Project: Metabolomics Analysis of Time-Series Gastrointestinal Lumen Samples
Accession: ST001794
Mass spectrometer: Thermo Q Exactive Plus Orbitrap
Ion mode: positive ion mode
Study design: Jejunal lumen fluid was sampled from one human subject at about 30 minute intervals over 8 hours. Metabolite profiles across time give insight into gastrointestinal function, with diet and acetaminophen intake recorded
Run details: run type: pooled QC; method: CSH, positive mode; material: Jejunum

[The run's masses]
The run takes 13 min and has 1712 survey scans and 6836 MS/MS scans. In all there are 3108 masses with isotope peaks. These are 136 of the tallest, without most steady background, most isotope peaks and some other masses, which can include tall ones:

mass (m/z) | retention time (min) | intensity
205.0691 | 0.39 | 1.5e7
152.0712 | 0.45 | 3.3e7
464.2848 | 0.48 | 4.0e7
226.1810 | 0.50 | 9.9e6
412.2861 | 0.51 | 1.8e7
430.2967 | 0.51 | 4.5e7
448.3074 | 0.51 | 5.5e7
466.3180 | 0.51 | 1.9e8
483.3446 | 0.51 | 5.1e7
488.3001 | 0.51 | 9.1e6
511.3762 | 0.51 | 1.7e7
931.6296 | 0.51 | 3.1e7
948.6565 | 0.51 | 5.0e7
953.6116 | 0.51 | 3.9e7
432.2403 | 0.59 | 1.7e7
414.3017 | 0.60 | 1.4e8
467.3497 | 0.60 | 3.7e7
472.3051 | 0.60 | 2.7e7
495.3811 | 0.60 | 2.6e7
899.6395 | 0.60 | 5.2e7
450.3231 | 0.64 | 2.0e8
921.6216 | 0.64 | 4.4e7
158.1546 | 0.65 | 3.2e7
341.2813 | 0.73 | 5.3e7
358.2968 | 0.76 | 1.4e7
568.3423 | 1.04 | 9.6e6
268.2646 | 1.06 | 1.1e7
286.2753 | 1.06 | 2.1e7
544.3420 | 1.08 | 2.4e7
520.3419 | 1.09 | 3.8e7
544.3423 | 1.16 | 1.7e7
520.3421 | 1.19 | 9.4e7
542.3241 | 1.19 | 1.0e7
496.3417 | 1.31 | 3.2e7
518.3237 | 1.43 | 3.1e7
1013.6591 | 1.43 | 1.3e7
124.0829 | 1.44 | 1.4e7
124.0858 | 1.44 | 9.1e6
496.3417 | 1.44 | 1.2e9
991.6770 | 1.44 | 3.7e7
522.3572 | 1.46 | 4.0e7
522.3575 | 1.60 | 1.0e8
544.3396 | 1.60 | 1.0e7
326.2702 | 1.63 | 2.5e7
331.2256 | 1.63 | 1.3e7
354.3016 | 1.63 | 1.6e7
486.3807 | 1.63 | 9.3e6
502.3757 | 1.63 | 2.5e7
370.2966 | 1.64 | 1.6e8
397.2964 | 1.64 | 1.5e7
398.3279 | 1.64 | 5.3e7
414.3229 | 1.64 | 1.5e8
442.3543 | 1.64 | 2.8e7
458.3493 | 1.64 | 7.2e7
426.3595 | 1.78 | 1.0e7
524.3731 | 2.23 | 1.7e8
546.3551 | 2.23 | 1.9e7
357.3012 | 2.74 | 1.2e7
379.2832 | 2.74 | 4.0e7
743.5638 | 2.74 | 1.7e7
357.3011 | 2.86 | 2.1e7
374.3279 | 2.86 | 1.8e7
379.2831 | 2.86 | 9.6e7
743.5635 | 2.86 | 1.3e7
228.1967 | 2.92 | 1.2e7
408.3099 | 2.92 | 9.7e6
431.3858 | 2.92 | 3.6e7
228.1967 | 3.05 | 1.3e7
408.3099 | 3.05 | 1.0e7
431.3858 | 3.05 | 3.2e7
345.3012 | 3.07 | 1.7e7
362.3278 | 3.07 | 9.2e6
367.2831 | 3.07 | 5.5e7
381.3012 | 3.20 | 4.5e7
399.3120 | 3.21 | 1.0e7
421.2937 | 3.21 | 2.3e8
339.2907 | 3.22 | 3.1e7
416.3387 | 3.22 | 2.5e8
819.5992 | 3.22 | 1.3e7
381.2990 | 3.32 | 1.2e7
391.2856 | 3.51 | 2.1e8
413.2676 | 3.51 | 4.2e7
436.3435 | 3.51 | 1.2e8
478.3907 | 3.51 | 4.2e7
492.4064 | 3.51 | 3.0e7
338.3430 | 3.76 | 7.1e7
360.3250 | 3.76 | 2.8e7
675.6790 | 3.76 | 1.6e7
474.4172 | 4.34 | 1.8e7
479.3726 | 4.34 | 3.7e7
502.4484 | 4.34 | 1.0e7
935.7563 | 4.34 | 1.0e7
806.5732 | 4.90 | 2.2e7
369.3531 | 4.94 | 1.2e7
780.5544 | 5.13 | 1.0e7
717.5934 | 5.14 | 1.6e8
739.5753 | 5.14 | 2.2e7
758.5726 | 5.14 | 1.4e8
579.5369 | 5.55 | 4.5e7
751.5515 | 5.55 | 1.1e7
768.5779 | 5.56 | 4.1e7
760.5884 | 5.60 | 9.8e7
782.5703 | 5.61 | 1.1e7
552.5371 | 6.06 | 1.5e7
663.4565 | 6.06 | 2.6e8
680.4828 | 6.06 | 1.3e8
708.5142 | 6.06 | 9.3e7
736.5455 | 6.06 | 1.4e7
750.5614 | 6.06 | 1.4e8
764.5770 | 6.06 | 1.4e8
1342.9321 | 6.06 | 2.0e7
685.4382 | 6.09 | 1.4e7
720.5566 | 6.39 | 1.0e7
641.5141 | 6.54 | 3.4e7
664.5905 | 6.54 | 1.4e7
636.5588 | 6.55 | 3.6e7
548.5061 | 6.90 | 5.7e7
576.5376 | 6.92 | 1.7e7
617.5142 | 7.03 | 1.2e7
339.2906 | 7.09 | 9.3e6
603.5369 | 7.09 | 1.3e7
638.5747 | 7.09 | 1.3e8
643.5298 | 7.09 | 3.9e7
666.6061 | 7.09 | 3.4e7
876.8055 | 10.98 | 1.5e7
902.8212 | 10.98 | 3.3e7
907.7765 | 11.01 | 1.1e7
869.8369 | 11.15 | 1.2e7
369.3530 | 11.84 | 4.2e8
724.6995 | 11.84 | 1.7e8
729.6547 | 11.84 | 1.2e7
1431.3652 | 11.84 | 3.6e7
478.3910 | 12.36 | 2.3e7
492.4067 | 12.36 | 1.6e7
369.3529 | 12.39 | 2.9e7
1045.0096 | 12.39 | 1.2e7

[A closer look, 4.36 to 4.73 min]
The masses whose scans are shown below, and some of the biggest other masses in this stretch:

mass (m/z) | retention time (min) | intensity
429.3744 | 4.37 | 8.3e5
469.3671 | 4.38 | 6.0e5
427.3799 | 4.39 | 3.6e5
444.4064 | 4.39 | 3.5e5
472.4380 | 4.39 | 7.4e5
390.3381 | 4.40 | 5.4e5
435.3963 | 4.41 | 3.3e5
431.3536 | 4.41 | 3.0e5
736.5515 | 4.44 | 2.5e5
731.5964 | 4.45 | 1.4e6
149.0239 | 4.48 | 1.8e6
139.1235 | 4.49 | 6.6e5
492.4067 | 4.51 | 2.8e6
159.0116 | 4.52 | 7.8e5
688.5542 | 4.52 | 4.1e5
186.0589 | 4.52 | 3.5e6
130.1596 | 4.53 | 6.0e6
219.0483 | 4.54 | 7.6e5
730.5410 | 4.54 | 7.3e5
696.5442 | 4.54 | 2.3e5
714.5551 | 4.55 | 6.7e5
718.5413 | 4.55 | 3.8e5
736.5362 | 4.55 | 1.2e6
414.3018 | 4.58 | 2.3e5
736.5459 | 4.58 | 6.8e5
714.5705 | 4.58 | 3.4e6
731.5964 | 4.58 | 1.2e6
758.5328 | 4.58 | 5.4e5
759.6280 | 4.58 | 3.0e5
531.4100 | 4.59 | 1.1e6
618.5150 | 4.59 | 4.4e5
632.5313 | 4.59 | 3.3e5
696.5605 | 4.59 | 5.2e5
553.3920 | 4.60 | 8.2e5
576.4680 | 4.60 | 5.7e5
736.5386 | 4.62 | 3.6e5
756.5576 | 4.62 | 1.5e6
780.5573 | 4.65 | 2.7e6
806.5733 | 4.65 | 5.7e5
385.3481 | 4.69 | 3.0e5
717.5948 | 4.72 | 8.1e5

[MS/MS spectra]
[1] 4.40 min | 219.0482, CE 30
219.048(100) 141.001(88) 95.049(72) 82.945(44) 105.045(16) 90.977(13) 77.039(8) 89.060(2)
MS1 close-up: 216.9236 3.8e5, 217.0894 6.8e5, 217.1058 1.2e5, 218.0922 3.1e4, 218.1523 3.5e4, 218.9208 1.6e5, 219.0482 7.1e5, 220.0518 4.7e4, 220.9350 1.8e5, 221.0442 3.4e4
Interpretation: [M+H]+ of C12H10O2S, probably Diphenylsulfone, O=S(=O)(c1ccccc1)c1ccccc1. Confidence 0.87. Likely class: Benzene and substituted derivatives.
Fragment ions:
- 219.048: C12H11O2S+ precursor
- 141.001: C6H5O2S+ (loss of C6H6)
- 95.049: C6H7O+
- 77.039: C6H5+ phenyl
Ranked candidates for C12H10O2S [M+H]+:
- 0.87 Diphenylsulfone, O=S(=O)(c1ccccc1)c1ccccc1
- 0.13 not listed

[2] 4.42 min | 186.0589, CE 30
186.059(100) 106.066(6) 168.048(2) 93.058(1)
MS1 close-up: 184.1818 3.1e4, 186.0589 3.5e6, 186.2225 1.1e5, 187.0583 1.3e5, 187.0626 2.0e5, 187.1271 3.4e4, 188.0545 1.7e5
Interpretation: Tentative composition C8H12NO2S+. This spectrum alone may not be enough to confirm it. Confidence 0.74.
Fragment ions:
- 186.059: C8H12NO2S+ precursor
- 168.048: C8H10NOS+ (loss of H2O)
- 106.066: C7H8N+ (loss of CH4O2S)
- 93.058: C6H7N+•

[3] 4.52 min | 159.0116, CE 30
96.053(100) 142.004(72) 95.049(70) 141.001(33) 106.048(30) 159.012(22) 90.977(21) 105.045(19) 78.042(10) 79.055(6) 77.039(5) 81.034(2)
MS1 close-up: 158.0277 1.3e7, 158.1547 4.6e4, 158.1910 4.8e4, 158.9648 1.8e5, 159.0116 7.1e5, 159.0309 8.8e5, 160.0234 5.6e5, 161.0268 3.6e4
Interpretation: Ion formula C6H7O3S+; adduct and structure open. Some main peaks are unassigned, so the spectrum may be mixed. The spectrum may be mixed.

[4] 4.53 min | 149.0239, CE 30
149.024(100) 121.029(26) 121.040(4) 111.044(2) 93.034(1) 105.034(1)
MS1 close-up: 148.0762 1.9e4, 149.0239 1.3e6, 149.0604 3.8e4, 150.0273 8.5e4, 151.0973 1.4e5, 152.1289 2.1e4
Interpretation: Ion formula C8H5O3+; adduct and structure open. May be an in-source fragment. Confidence 1.00.
Fragment ions:
- 149.024: C8H5O3+ precursor
- 121.029: C7H5O2+ (loss of CO)
- 105.034: C7H5O+ (loss of CO2)
- 93.034: C6H5O+ (loss of C2O2)

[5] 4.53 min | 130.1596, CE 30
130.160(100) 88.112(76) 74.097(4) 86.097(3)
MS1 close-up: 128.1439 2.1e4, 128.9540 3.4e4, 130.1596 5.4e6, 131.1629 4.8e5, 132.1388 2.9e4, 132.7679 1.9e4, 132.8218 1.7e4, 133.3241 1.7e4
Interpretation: Ion formula C8H20N+; adduct and structure open. Confidence 1.00. Likely class: Organonitrogen compounds.
Fragment ions:
- 130.160: C8H20N+ precursor
- 88.112: C5H14N+ (loss of C3H6)
- 74.097: C4H12N+ (loss of C4H8)

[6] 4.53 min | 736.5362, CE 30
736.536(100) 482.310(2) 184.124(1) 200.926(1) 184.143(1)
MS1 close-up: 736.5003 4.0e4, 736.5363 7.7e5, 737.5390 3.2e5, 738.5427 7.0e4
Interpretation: A weak lead: HexCer 34:2;O3, C40H75NO9, [M+Na]+. This ion alone may not settle the call. Confidence 0.59.
Fragment ions:
- 736.536: C40H75NNaO9+ precursor
- 482.310: C24H45NNaO7+
- 184.124: C14H16+•

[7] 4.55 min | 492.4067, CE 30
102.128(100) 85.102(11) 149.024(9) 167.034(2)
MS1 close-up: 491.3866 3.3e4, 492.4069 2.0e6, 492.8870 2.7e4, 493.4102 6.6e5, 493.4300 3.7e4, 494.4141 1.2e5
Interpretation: Tentative composition C30H54NO4+. Confidence 0.81.
Fragment ions:
- 149.024: C8H5O3+
- 85.102: C6H13+

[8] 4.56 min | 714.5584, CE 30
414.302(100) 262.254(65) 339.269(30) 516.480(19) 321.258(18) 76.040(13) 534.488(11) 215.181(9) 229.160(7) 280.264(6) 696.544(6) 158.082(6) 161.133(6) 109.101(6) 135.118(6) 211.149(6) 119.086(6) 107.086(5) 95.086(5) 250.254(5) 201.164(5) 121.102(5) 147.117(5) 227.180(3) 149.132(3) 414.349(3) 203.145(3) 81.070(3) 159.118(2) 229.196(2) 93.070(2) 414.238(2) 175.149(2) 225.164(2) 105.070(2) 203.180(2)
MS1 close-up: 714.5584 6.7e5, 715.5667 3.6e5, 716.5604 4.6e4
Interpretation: Appears at about the same time as scan 6, and together they fit one molecule, C40H75NO9, as [M+Na]+ there and [M+H]+ here. From this scan alone: Small ions: 161.133 C12H17+, 158.082 C7H12NO3+, 135.118 C10H15+, 119.086 C9H11+, 109.101 C8H13+, 107.086 C8H11+, 95.086 C7H11+, 76.040 C2H6NO2+. No confident formula. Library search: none.

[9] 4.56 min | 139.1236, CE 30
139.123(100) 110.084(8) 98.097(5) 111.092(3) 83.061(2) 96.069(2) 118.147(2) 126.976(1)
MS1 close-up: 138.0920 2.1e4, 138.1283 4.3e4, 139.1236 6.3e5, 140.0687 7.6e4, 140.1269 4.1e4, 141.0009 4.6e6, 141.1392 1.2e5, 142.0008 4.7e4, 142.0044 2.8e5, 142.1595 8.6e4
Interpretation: Ion formula C8H15N2+; adduct and structure open. Confidence 0.99.
Fragment ions:
- 139.123: C8H15N2+ precursor
- 111.092: C6H11N2+ (loss of C2H4)
- 98.097: C6H12N+ (loss of C2H3N)
- 83.061: C4H7N2+ (loss of C4H8)

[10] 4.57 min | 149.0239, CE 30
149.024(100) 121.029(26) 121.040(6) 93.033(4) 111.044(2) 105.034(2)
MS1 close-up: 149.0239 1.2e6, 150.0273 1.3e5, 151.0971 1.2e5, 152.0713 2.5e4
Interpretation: Ion formula C8H5O3+; adduct and structure open. May be an in-source fragment. Confidence 1.00.
Fragment ions:
- 149.024: C8H5O3+ precursor
- 121.029: C7H5O2+ (loss of CO)
- 105.034: C7H5O+ (loss of CO2)
- 93.033: C6H5O+ (loss of C2O2)

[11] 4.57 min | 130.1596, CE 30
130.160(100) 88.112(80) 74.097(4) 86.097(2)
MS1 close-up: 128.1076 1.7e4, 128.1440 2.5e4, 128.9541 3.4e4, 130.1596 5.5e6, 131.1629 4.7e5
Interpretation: Ion formula C8H20N+; adduct and structure open. Confidence 1.00. Likely class: Organonitrogen compounds.
Fragment ions:
- 130.160: C8H20N+ precursor
- 88.112: C5H14N+ (loss of C3H6)
- 74.097: C4H12N+ (loss of C4H8)

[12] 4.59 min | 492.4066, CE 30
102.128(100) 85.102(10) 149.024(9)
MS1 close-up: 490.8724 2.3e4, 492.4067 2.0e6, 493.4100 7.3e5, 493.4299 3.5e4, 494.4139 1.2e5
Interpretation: Tentative composition C30H54NO4+. Confidence 0.81.
Fragment ions:
- 149.024: C8H5O3+
- 85.102: C6H13+

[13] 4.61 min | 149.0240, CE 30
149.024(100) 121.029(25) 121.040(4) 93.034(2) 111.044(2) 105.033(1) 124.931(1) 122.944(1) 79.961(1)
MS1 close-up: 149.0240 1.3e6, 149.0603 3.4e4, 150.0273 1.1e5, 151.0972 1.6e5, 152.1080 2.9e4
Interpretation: Ion formula C8H5O3+; adduct and structure open. May be an in-source fragment. Confidence 1.00.
Fragment ions:
- 149.024: C8H5O3+ precursor
- 121.029: C7H5O2+ (loss of CO)
- 105.033: C7H5O+ (loss of CO2)
- 93.034: C6H5O+ (loss of C2O2)

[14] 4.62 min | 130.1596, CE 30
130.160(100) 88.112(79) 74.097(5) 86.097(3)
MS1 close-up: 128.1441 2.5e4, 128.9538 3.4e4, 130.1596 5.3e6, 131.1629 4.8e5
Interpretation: Ion formula C8H20N+; adduct and structure open. Confidence 1.00. Likely class: Organonitrogen compounds.
Fragment ions:
- 130.160: C8H20N+ precursor
- 88.112: C5H14N+ (loss of C3H6)
- 74.097: C4H12N+ (loss of C4H8)

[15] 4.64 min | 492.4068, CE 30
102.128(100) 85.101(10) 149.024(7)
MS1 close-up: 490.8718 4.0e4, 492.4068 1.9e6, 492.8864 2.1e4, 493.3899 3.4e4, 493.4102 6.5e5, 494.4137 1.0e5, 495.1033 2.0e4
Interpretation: Tentative composition C30H54NO4+. Confidence 0.81.
Fragment ions:
- 149.024: C8H5O3+
- 85.101: C6H13+

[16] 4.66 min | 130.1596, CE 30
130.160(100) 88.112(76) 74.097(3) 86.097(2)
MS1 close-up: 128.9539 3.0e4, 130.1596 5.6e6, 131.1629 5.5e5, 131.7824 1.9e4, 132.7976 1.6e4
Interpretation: Ion formula C8H20N+; adduct and structure open. Confidence 1.00. Likely class: Organonitrogen compounds.
Fragment ions:
- 130.160: C8H20N+ precursor
- 88.112: C5H14N+ (loss of C3H6)
- 74.097: C4H12N+ (loss of C4H8)

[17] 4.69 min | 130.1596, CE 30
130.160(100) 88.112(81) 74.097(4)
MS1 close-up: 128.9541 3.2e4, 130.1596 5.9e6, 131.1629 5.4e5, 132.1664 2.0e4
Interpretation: Ion formula C8H20N+; adduct and structure open. Confidence 1.00. Likely class: Organonitrogen compounds.
Fragment ions:
- 130.160: C8H20N+ precursor
- 88.112: C5H14N+ (loss of C3H6)
- 74.097: C4H12N+ (loss of C4H8)

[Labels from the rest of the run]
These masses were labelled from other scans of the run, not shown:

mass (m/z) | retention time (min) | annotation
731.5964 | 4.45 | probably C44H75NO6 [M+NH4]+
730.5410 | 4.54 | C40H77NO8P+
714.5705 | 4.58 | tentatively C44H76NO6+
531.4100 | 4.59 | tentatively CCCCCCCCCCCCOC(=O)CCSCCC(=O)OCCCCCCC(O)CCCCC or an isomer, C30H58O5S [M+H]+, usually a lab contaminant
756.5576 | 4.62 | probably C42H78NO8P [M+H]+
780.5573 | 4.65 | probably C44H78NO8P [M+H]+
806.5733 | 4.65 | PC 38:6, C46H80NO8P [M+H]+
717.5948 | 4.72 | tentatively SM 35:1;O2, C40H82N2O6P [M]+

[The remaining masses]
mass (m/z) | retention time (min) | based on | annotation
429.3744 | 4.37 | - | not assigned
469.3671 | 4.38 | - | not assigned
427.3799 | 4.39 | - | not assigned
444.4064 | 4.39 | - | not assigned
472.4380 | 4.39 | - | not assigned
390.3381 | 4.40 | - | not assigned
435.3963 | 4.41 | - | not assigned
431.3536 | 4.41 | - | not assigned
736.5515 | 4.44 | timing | probably [M+Na]+ of the molecule that gives 731.5964 (C44H75NO6)
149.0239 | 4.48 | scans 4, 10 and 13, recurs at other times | C8H5O3+ (perhaps background, or a peak's tail)
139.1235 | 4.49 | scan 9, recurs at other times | C8H15N2+ (perhaps background, or a peak's tail)
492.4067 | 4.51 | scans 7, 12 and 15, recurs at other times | tentatively C30H54NO4+ (perhaps background, or a peak's tail)
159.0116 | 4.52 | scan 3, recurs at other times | probably C6H7O3S+ (the spectrum may be mixed) (perhaps background, or a peak's tail)
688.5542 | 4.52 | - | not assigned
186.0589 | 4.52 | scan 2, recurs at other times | tentatively C8H12NO2S+ (perhaps background, or a peak's tail)
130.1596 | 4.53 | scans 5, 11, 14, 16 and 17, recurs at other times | C8H20N+ (perhaps background, or a peak's tail)
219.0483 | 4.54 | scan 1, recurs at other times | likely Diphenylsulfone, C12H10O2S [M+H]+, usually a lab contaminant (perhaps background, or a peak's tail)
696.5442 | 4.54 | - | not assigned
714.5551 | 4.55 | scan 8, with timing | probably [M+H]+ of the molecule that gives 736.5362 (tentatively HexCer 34:2;O3)
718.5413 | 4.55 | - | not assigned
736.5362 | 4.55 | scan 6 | tentatively HexCer 34:2;O3, C40H75NO9 [M+Na]+
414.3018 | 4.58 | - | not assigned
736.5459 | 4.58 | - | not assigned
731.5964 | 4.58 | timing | probably [M+NH4]+ of the molecule that gives 714.5705 (tentatively C44H75NO6)
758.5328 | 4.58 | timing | probably [M+2Na-H]+ of the molecule that gives 714.5705 (tentatively C44H75NO6)
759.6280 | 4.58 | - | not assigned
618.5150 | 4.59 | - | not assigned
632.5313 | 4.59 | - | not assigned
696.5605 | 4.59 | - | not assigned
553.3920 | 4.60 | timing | probably [M+Na]+ of the molecule that gives 531.4100 (tentatively CCCCCCCCCCCCOC(=O)CCSCCC(=O)OCCCCCCC(O)CCCCC or an isomer), usually a lab contaminant
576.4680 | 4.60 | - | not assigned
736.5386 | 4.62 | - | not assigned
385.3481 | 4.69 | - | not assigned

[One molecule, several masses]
- At 4.45 min, 2 masses probably come from one molecule, C44H75NO6: 731.5964 [M+NH4]+ and 736.5515 [M+Na]+.
- At 4.55 min, 2 masses probably come from one molecule, tentatively HexCer 34:2;O3 (C40H75NO9): 736.5362 [M+Na]+ and 714.5551 [M+H]+.
- At 4.58 min, 3 masses probably come from one molecule, C44H75NO6: 714.5705 [M+H]+, 731.5964 [M+NH4]+ and 758.5328 [M+2Na-H]+.
- At 4.59 min, 2 masses probably come from one molecule, tentatively CCCCCCCCCCCCOC(=O)CCSCCC(=O)OCCCCCCC(O)CCCCC or an isomer (C30H58O5S), usually a lab contaminant: 531.4100 [M+H]+ and 553.3920 [M+Na]+.